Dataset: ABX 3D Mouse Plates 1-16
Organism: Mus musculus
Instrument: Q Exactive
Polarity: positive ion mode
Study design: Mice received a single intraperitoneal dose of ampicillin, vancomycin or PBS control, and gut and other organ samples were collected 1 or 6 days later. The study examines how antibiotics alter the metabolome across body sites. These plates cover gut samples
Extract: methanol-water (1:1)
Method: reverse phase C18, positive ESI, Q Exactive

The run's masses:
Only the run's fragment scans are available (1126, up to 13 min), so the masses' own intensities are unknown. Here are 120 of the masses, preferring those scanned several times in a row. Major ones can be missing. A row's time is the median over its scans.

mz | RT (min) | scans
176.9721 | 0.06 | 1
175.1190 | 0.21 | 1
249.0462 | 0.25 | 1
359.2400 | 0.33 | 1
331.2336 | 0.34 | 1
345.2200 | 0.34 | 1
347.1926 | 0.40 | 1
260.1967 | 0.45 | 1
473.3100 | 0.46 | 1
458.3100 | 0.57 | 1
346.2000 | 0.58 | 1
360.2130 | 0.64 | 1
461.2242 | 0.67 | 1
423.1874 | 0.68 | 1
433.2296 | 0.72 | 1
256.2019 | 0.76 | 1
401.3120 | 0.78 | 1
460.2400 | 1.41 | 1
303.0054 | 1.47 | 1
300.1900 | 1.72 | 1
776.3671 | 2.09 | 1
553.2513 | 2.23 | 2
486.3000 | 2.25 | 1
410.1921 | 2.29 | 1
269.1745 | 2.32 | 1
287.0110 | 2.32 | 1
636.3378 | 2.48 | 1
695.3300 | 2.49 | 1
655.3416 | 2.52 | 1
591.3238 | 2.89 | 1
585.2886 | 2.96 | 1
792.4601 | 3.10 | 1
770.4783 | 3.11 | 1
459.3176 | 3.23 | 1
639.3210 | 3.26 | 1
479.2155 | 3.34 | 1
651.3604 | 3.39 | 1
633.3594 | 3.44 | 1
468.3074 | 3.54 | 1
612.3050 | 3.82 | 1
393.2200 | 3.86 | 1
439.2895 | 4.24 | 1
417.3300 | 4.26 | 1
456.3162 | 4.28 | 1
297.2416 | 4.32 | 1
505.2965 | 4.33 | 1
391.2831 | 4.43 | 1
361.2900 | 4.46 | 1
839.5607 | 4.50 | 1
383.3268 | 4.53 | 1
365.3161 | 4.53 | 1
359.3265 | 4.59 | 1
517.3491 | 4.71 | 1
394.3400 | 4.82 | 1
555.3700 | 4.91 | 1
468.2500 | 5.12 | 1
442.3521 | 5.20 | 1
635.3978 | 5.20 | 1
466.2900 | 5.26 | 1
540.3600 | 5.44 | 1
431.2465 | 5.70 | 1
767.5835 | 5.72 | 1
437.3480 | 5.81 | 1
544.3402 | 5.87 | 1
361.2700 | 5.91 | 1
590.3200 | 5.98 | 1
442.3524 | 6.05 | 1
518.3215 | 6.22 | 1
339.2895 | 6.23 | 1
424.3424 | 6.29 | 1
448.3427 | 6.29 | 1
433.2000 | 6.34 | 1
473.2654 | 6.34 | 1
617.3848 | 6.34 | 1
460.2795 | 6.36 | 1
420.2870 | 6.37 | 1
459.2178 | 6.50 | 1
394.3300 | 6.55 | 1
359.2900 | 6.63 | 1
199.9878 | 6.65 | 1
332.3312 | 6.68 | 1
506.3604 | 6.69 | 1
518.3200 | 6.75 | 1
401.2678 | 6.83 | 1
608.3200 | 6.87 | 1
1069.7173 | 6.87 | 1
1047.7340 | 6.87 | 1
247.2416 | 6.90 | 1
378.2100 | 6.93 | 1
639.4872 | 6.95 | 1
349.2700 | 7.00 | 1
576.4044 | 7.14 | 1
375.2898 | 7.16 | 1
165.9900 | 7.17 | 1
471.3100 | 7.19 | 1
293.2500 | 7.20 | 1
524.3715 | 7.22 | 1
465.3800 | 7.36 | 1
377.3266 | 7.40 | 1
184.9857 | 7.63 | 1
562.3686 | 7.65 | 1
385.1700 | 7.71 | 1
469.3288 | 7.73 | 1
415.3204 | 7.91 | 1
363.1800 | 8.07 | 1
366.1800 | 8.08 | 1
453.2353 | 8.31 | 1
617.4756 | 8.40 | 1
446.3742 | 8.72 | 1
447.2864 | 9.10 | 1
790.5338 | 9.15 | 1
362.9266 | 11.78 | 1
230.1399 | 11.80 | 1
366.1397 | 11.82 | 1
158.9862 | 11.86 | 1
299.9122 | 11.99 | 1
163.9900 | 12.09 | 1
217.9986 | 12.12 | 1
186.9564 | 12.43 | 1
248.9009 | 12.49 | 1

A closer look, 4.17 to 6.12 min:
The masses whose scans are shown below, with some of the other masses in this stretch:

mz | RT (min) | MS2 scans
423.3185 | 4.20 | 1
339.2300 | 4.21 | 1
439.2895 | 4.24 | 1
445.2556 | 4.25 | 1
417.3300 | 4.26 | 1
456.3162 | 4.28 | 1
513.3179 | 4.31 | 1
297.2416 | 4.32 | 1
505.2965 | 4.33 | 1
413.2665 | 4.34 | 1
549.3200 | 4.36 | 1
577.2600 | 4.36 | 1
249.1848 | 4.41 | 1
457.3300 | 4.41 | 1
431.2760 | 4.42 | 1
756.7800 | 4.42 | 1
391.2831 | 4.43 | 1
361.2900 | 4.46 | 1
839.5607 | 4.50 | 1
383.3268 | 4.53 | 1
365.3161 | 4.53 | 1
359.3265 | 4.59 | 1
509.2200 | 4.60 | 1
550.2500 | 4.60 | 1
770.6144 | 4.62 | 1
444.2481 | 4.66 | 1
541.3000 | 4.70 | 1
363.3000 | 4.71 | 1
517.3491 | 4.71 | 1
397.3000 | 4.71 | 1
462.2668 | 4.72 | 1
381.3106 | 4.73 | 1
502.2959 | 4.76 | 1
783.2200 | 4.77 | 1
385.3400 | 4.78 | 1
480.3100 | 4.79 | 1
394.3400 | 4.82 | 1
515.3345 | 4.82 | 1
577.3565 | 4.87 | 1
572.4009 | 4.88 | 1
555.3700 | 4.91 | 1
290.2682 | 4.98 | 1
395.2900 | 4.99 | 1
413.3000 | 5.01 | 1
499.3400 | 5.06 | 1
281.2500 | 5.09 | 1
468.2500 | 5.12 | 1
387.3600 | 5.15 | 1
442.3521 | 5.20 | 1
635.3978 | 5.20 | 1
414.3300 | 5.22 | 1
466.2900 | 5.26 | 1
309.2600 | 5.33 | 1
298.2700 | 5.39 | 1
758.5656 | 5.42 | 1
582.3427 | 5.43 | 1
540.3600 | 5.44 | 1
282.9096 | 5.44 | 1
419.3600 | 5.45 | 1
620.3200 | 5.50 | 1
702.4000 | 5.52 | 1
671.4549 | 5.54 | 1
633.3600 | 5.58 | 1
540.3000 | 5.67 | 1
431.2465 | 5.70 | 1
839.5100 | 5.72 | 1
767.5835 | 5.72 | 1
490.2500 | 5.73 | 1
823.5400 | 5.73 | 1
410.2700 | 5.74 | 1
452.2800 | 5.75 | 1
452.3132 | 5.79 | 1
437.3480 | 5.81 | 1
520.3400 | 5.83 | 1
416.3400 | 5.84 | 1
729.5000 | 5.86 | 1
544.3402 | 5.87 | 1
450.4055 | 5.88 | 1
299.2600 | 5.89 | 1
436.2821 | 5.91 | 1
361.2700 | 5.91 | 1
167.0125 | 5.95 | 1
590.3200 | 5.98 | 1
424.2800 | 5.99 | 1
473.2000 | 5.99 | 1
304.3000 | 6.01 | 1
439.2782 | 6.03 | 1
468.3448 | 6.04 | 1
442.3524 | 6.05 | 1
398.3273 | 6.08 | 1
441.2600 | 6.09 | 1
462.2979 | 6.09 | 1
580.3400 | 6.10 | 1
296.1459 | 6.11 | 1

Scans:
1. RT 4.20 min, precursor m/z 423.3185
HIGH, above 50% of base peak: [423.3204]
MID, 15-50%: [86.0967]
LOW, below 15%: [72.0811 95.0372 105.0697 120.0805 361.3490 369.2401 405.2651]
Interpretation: C22H44N2NaO4+; most likely C22H44N2O4 as [M+Na]+. No structure assigned. Another ion of the same compound would help confirm this. (p = 0.77).
Fragment ions:
- 72.0811: C4H10N+
- 86.0967: C5H12N+
- 95.0372: C5H5NO+•
- 105.0697: C8H9+
- 120.0805: C8H10N+
- 423.3204: C22H44N2NaO4+ precursor

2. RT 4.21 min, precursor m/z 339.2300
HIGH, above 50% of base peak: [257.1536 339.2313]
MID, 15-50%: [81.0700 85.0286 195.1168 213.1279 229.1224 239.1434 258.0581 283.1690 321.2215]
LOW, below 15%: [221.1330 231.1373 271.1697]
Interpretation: Best ion formula, uncertain: C23H31O2+. (p = 0.81).
Fragment ions:
- 81.0700: C6H9+
- 85.0286: C4H5O2+
- 195.1168: C15H15+
- 213.1279: C15H17O+
- 221.1330: C17H17+
- 229.1224: C15H17O2+
- 231.1373: C15H19O2+
- 239.1434: C17H19O+
- 257.1536: C17H21O2+ loss of C6H10
- 271.1697: C18H23O2+ loss of C5H8
- 283.1690: C19H23O2+ loss of C4H8
- 321.2215: C23H29O+ loss of H2O
- 339.2313: C23H31O2+ precursor

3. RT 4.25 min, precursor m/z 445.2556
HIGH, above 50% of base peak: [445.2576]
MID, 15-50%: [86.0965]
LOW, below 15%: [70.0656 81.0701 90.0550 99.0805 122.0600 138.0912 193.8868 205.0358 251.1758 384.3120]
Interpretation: Low-mass fragments fit 99.0805 C6H11O+, 90.0550 C3H8NO2+, 86.0965 C5H12N+, 81.0701 C6H9+, 70.0656 C4H8N+.

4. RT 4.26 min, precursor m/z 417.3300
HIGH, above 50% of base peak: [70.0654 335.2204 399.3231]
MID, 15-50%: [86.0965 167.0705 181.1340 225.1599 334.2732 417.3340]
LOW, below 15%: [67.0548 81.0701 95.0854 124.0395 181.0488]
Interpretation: Low-mass fragments fit 124.0395 C6H6NO2+, 95.0854 C7H11+, 86.0965 C5H12N+, 81.0701 C6H9+, 70.0654 C4H8N+, 67.0548 C5H7+.

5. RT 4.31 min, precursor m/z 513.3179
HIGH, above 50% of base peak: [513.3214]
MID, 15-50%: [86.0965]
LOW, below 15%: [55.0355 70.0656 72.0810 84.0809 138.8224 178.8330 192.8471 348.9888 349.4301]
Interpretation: Low-mass fragments fit 86.0965 C5H12N+, 84.0809 C5H10N+, 72.0810 C4H10N+, 70.0656 C4H8N+.

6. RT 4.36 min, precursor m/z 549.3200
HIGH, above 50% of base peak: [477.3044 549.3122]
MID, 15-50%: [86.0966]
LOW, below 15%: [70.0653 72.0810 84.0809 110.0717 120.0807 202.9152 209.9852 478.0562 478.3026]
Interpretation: Low-mass fragments fit 120.0807 C8H10N+, 86.0966 C5H12N+, 84.0809 C5H10N+, 72.0810 C4H10N+, 70.0653 C4H8N+.

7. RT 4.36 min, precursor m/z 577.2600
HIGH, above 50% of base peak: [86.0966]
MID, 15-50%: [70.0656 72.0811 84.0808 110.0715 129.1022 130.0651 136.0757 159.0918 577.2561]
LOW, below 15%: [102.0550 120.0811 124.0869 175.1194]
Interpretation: Low-mass fragments fit 159.0918 C10H11N2+, 136.0757 C8H10NO+, 130.0651 C9H8N+, 129.1022 C6H13N2O+, 124.0869 C6H10N3+, 120.0811 C8H10N+, 110.0715 C5H8N3+, 102.0550 C4H8NO2+, 86.0966 C5H12N+, 84.0808 C5H10N+, 72.0811 C4H10N+, 70.0656 C4H8N+.

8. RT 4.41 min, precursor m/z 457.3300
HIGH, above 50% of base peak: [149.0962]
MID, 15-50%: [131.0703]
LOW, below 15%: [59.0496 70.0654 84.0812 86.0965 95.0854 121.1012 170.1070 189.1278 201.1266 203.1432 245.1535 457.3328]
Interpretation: Best ion formula, uncertain: C29H45O4+. The call may need more than this one scan. (p = 0.61).
Fragment ions:
- 59.0496: C3H7O+
- 121.1012: C9H13+
- 131.0703: C6H11O3+
- 149.0962: C10H13O+
- 189.1278: C13H17O+
- 457.3328: C29H45O4+ precursor

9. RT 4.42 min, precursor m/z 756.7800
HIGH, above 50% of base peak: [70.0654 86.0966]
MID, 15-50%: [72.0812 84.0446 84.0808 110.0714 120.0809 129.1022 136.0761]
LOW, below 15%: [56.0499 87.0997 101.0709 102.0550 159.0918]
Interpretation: Low-mass fragments fit 159.0918 C10H11N2+, 136.0761 C8H10NO+, 120.0809 C8H10N+, 110.0714 C5H8N3+, 102.0550 C4H8NO2+, 101.0709 C4H9N2O+, 86.0966 C5H12N+, 84.0808 C5H10N+, 84.0446 C4H6NO+, 72.0812 C4H10N+, 70.0654 C4H8N+, 56.0499 C3H6N+.

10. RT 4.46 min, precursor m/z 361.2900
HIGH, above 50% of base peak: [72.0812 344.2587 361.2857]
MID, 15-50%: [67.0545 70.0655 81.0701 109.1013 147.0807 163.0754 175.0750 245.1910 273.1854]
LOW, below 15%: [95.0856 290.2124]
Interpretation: Low-mass fragments fit 109.1013 C8H13+, 95.0856 C7H11+, 81.0701 C6H9+, 72.0812 C4H10N+, 70.0655 C4H8N+, 67.0545 C5H7+.

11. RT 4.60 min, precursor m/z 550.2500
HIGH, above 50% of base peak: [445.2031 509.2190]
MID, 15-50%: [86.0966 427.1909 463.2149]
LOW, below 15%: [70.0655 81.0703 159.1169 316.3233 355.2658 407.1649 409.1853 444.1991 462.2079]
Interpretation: Low-mass fragments fit 159.1169 C12H15+, 86.0966 C5H12N+, 81.0703 C6H9+, 70.0655 C4H8N+.

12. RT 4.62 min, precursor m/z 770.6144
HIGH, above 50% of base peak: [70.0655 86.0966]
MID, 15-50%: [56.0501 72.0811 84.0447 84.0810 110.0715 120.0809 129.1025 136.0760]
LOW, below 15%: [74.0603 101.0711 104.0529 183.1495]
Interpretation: Low-mass fragments fit 136.0760 C8H10NO+, 129.1025 C6H13N2O+, 120.0809 C8H10N+, 110.0715 C5H8N3+, 101.0711 C4H9N2O+, 86.0966 C5H12N+, 84.0810 C5H10N+, 84.0447 C4H6NO+, 74.0603 C3H8NO+, 72.0811 C4H10N+, 70.0655 C4H8N+, 56.0501 C3H6N+.

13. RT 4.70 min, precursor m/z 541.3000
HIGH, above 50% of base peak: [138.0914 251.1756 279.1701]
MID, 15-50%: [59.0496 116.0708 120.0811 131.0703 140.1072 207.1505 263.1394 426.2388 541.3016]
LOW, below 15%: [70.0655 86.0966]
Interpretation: C29H41N4O6+; most likely C29H40N4O6 as [M+H]+. No structure assigned. (p = 0.74).
Fragment ions:
- 59.0496: C3H7O+
- 70.0655: C4H8N+
- 86.0966: C5H12N+
- 116.0708: C5H10NO2+
- 120.0811: C8H10N+
- 131.0703: C6H11O3+
- 138.0914: C8H12NO+
- 140.1072: C8H14NO+
- 251.1756: C14H23N2O2+
- 263.1394: C14H19N2O3+
- 279.1701: C15H23N2O3+
- 426.2388: C24H32N3O4+
- 541.3016: C29H41N4O6+ precursor

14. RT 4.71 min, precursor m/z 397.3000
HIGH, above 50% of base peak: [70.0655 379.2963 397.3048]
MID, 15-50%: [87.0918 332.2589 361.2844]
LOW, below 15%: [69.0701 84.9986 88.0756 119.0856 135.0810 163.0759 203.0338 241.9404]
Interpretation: Low-mass fragments fit 88.0756 C4H10NO+, 87.0918 C4H11N2+, 70.0655 C4H8N+, 69.0701 C5H9+.

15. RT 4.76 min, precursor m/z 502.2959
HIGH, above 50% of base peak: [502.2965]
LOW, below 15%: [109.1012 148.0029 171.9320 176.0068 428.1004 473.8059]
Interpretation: Best ion formula, uncertain: C32H40NO4+. This scan alone may not settle the call.

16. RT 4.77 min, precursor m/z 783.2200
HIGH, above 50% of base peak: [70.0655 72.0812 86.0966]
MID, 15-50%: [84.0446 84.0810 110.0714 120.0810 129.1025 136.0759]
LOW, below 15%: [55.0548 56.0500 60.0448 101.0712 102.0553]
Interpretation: Low-mass fragments fit 136.0759 C8H10NO+, 129.1025 C6H13N2O+, 120.0810 C8H10N+, 110.0714 C5H8N3+, 102.0553 C4H8NO2+, 101.0712 C4H9N2O+, 86.0966 C5H12N+, 84.0810 C5H10N+, 84.0446 C4H6NO+, 72.0812 C4H10N+, 70.0655 C4H8N+, 60.0448 C2H6NO+, 56.0500 C3H6N+, 55.0548 C4H7+.

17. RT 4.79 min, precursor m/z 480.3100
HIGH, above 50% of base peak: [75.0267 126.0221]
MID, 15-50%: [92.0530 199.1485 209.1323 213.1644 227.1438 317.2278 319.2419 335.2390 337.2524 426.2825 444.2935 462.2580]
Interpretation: Unknown.

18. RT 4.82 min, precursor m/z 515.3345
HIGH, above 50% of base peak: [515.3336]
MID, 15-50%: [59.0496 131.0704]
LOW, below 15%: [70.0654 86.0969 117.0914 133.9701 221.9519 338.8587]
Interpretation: Low-mass fragments fit 131.0704 C6H11O3+, 117.0914 C6H13O2+, 86.0969 C5H12N+, 70.0654 C4H8N+, 59.0496 C3H7O+.

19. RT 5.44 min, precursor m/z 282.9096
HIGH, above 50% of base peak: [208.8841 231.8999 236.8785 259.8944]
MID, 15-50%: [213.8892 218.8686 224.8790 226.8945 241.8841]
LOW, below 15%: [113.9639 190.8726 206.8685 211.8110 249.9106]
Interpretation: Reads as inorganic or metal-containing ion. (p = 0.80)

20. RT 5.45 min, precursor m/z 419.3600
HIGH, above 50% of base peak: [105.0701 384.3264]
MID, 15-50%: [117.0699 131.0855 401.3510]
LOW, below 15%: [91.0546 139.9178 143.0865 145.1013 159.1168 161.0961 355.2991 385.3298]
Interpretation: Precursor loses H2O to 401.3510. Low-mass fragments fit 159.1168 C12H15+, 145.1013 C11H13+, 131.0855 C10H11+, 117.0699 C9H9+, 105.0701 C8H9+, 91.0546 C7H7+.

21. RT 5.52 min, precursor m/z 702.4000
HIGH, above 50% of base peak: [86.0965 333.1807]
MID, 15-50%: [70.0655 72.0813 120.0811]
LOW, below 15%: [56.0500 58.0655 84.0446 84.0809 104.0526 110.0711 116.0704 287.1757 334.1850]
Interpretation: Low-mass fragments fit 120.0811 C8H10N+, 116.0704 C5H10NO2+, 86.0965 C5H12N+, 84.0809 C5H10N+, 84.0446 C4H6NO+, 72.0813 C4H10N+, 70.0655 C4H8N+, 58.0655 C3H8N+.

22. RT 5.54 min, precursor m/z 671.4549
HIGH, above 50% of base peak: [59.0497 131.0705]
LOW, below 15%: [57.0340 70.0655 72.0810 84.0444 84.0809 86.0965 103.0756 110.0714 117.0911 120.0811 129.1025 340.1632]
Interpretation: Low-mass fragments fit 131.0705 C6H11O3+, 117.0911 C6H13O2+, 103.0756 C5H11O2+, 86.0965 C5H12N+, 72.0810 C4H10N+, 70.0655 C4H8N+, 59.0497 C3H7O+.

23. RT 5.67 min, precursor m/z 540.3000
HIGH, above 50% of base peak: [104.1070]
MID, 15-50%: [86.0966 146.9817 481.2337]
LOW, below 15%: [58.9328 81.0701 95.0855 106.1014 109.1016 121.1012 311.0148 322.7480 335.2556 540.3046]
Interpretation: Low-mass fragments fit 104.1070 C5H14NO+, 86.0966 C5H12N+.

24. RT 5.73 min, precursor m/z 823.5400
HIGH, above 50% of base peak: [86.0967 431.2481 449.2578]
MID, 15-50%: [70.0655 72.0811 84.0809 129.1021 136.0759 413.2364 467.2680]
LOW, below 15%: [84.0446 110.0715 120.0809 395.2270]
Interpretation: Low-mass fragments fit 136.0759 C8H10NO+, 120.0809 C8H10N+, 110.0715 C5H8N3+, 86.0967 C5H12N+, 84.0809 C5H10N+, 84.0446 C4H6NO+, 72.0811 C4H10N+, 70.0655 C4H8N+.

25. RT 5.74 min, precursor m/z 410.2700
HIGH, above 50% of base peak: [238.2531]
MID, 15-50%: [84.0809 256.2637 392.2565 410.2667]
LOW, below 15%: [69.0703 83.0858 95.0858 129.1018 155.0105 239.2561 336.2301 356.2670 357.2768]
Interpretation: Low-mass fragments fit 84.0809 C5H10N+. Candidate ion formulas, none certain: C26H36NO3+ 0.84.

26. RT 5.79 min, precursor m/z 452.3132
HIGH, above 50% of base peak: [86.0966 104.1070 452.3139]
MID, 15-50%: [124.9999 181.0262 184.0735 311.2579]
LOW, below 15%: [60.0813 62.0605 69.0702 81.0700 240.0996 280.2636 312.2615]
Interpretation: C22H47NO6P+; most likely C22H46NO6P as [M+H]+. No structure assigned. (p = 0.97). Class: Glycerophospholipids.
Fragment ions:
- 60.0813: C3H10N+
- 62.0605: C2H8NO+
- 69.0702: C5H9+
- 81.0700: C6H9+
- 86.0966: C5H12N+
- 104.1070: C5H14NO+
- 124.9999: C2H6O4P+
- 181.0262: C5H10O5P+
- 184.0735: C5H15NO4P+
- 240.0996: C8H19NO5P+
- 280.2636: C18H34NO+
- 311.2579: C19H35O3+
- 452.3139: C22H47NO6P+ precursor

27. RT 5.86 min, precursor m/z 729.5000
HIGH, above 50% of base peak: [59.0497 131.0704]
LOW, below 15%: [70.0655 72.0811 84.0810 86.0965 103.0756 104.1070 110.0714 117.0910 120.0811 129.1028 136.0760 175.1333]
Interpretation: Low-mass fragments fit 131.0704 C6H11O3+, 117.0910 C6H13O2+, 103.0756 C5H11O2+, 86.0965 C5H12N+, 84.0810 C5H10N+, 59.0497 C3H7O+.

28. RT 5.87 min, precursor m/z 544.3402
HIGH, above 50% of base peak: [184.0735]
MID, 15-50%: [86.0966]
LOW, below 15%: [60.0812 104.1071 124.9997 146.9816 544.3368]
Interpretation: A weak lead: LPC 20:4, C28H50NO7P, [M+H]+. (p = 0.61).
Fragment ions:
- 86.0966: C5H12N+
- 104.1071: C5H14NO+
- 124.9997: C2H6O4P+
- 184.0735: C5H15NO4P+
- 544.3368: C28H51NO7P+ precursor

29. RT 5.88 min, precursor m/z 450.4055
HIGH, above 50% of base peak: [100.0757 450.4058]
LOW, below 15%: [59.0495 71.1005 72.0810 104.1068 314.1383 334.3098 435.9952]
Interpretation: C27H52N3O2+; most likely C27H51N3O2 as [M+H]+. No structure assigned. (p = 0.87).
Ranked candidates for C27H51N3O2 [M+H]+:
- 0.14 CCCCCC=CCC=CCCCCCCCC(=O)NCCCCNCCCNC(C)=O (in silico)
- 0.86 not listed
Fragment ions:
- 72.0810: C4H10N+
- 100.0757: C5H10NO+
- 334.3098: C22H40NO+
- 450.4058: C27H52N3O2+ precursor

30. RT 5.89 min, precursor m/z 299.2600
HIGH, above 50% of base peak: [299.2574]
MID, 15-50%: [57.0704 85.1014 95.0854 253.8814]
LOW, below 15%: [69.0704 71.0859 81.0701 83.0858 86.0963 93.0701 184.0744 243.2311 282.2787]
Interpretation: Low-mass fragments fit 95.0854 C7H11+, 93.0701 C7H9+, 86.0963 C5H12N+, 85.1014 C6H13+, 83.0858 C6H11+, 81.0701 C6H9+, 71.0859 C5H11+, 69.0704 C5H9+, 57.0704 C4H9+.

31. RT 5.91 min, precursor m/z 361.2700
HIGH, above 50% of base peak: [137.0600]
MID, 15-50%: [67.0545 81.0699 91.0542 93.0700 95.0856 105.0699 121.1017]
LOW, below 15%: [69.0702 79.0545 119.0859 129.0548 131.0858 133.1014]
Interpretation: Low-mass fragments fit 133.1014 C10H13+, 131.0858 C10H11+, 129.0548 C6H9O3+, 121.1017 C9H13+, 119.0859 C9H11+, 105.0699 C8H9+, 95.0856 C7H11+, 93.0700 C7H9+, 91.0542 C7H7+, 81.0699 C6H9+, 79.0545 C6H7+, 69.0702 C5H9+, 67.0545 C5H7+.

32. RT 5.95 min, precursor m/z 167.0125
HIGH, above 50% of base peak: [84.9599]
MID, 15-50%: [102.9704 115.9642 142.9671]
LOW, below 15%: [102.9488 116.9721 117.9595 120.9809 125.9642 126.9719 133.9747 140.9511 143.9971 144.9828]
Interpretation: Reads as inorganic or metal-containing ion. (p = 0.80)

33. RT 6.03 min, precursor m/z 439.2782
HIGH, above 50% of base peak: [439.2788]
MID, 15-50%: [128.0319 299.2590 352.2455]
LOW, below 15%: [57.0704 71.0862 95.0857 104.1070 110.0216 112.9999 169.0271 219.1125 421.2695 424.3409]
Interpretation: Best ion formula, uncertain: C21H40N2NaO6+. (p = 0.73).
Fragment ions:
- 57.0704: C4H9+
- 71.0862: C5H11+
- 95.0857: C7H11+
- 104.1070: C5H14NO+
- 110.0216: C3H5NNaO2+
- 128.0319: C3H7NNaO3+
- 219.1125: C12H15N2O2+
- 299.2590: C18H35O3+
- 352.2455: C18H35NNaO4+ loss of C3H5NO2
- 421.2695: C21H38N2NaO5+ loss of H2O
- 439.2788: C21H40N2NaO6+ precursor

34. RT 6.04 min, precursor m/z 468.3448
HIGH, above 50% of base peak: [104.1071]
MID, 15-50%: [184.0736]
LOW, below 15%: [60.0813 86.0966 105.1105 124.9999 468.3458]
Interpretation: Likely the lipid LPC O-15:0 (C23H50NO6P, [M+H]+). (p = 0.83).
Fragment ions:
- 60.0813: C3H10N+
- 86.0966: C5H12N+
- 104.1071: C5H14NO+
- 124.9999: C2H6O4P+
- 184.0736: C5H15NO4P+
- 468.3458: C23H51NO6P+ precursor

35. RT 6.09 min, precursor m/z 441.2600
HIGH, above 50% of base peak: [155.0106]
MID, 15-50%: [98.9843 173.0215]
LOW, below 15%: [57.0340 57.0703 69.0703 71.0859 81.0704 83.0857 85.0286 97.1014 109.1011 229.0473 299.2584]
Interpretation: A weak lead: LPG O-14:1, C20H41O8P, [M+H]+. (p = 0.64).
Fragment ions:
- 69.0703: C5H9+
- 83.0857: C6H11+
- 85.0286: C4H5O2+
- 97.1014: C7H13+
- 98.9843: H4O4P+
- 155.0106: C3H8O5P+
- 173.0215: C3H10O6P+
- 229.0473: C6H14O7P+
- 299.2584: C18H35O3+

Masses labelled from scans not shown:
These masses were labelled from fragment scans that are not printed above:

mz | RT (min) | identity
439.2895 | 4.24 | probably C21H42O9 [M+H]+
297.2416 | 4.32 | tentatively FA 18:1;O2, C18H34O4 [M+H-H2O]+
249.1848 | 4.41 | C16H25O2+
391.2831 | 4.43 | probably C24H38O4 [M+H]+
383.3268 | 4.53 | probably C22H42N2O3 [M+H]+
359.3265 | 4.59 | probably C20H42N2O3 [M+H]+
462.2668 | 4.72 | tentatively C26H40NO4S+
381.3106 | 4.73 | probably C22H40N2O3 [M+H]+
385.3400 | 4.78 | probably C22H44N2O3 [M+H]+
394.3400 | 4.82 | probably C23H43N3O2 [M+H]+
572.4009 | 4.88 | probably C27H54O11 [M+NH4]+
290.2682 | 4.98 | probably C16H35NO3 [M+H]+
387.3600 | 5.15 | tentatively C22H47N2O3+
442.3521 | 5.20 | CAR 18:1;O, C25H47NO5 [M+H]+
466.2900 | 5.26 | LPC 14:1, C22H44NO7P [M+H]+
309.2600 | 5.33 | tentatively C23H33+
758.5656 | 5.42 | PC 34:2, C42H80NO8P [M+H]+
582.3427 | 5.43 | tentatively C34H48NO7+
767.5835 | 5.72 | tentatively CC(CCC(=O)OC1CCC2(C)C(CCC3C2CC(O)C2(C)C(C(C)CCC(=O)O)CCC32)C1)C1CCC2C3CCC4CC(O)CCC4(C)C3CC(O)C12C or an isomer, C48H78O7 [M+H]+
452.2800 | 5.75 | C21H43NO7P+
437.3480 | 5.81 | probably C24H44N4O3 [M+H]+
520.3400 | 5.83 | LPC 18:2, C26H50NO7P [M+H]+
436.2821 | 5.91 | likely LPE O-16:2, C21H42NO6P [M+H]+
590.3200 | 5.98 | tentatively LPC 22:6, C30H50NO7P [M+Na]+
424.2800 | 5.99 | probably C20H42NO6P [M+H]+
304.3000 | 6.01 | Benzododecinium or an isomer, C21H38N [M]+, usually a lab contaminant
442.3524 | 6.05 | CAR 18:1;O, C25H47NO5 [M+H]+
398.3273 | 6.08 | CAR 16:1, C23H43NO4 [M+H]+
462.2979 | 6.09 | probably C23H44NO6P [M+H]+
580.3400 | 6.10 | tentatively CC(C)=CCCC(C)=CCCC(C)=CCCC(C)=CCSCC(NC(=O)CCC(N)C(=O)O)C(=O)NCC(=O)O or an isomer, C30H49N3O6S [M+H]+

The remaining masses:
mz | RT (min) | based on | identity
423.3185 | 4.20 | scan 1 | probably C22H44N2O4 [M+Na]+
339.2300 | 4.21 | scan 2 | tentatively C23H31O2+
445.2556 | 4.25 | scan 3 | not assigned
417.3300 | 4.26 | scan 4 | not assigned
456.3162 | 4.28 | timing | probably [M+NH4]+ of the molecule that gives 439.2895 (C21H42O9)
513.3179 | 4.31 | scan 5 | not assigned
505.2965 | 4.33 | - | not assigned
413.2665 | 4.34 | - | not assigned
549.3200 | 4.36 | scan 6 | not assigned
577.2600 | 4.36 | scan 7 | not assigned
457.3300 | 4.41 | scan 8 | tentatively C29H45O4+
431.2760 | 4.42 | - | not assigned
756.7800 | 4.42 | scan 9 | not assigned
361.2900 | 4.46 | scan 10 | not assigned
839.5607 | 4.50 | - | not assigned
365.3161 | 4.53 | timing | probably [M+H-H2O]+ of the molecule that gives 383.3268 (C22H42N2O3)
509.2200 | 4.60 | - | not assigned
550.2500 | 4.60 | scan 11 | not assigned
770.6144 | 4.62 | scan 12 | not assigned
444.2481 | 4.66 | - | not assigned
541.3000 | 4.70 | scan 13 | probably C29H40N4O6 [M+H]+
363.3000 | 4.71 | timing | probably [M+H-H2O]+ of the molecule that gives 381.3106 (C22H40N2O3)
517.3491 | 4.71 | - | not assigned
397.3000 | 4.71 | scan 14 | not assigned
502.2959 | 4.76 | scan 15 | tentatively C32H40NO4+
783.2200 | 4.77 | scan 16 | not assigned
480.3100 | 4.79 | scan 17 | not assigned
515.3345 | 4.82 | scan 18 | not assigned
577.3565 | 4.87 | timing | probably [M+Na]+ of the molecule that gives 572.4009 (C27H54O11)
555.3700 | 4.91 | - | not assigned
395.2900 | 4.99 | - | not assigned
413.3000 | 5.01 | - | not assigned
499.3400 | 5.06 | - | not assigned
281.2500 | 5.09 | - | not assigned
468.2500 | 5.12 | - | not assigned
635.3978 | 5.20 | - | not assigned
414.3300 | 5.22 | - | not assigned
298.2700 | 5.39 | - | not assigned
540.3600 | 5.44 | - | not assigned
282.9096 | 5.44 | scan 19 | probably an inorganic or metal-containing ion
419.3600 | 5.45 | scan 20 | not assigned
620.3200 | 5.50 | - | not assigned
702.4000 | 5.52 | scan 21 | not assigned
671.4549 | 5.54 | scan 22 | not assigned
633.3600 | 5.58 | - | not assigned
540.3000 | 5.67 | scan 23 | not assigned
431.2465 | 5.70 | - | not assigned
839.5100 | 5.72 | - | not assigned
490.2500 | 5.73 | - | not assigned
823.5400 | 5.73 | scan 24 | not assigned
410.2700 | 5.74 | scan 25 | not assigned
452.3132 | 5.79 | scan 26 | probably C22H46NO6P [M+H]+
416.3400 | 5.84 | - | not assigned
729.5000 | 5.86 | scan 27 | not assigned
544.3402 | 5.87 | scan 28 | tentatively LPC 20:4, C28H50NO7P [M+H]+
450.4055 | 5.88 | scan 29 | probably C27H51N3O2 [M+H]+
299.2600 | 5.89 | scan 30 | not assigned
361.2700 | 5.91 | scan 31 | not assigned
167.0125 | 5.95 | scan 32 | probably an inorganic or metal-containing ion
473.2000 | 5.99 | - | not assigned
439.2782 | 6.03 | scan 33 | tentatively C21H40N2NaO6+
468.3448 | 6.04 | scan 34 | likely LPC O-15:0, C23H50NO6P [M+H]+
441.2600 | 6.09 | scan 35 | tentatively LPG O-14:1, C20H41O8P [M+H]+
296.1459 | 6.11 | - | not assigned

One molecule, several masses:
- At 4.24 min, 2 masses probably come from one molecule, C21H42O9: 439.2895 [M+H]+ and 456.3162 [M+NH4]+.
- At 4.53 min, 2 masses probably come from one molecule, C22H42N2O3: 383.3268 [M+H]+ and 365.3161 [M+H-H2O]+.
- At 4.73 min, 2 masses probably come from one molecule, C22H40N2O3: 381.3106 [M+H]+ and 363.3000 [M+H-H2O]+.
- At 4.88 min, 2 masses probably come from one molecule, C27H54O11: 572.4009 [M+NH4]+ and 577.3565 [M+Na]+.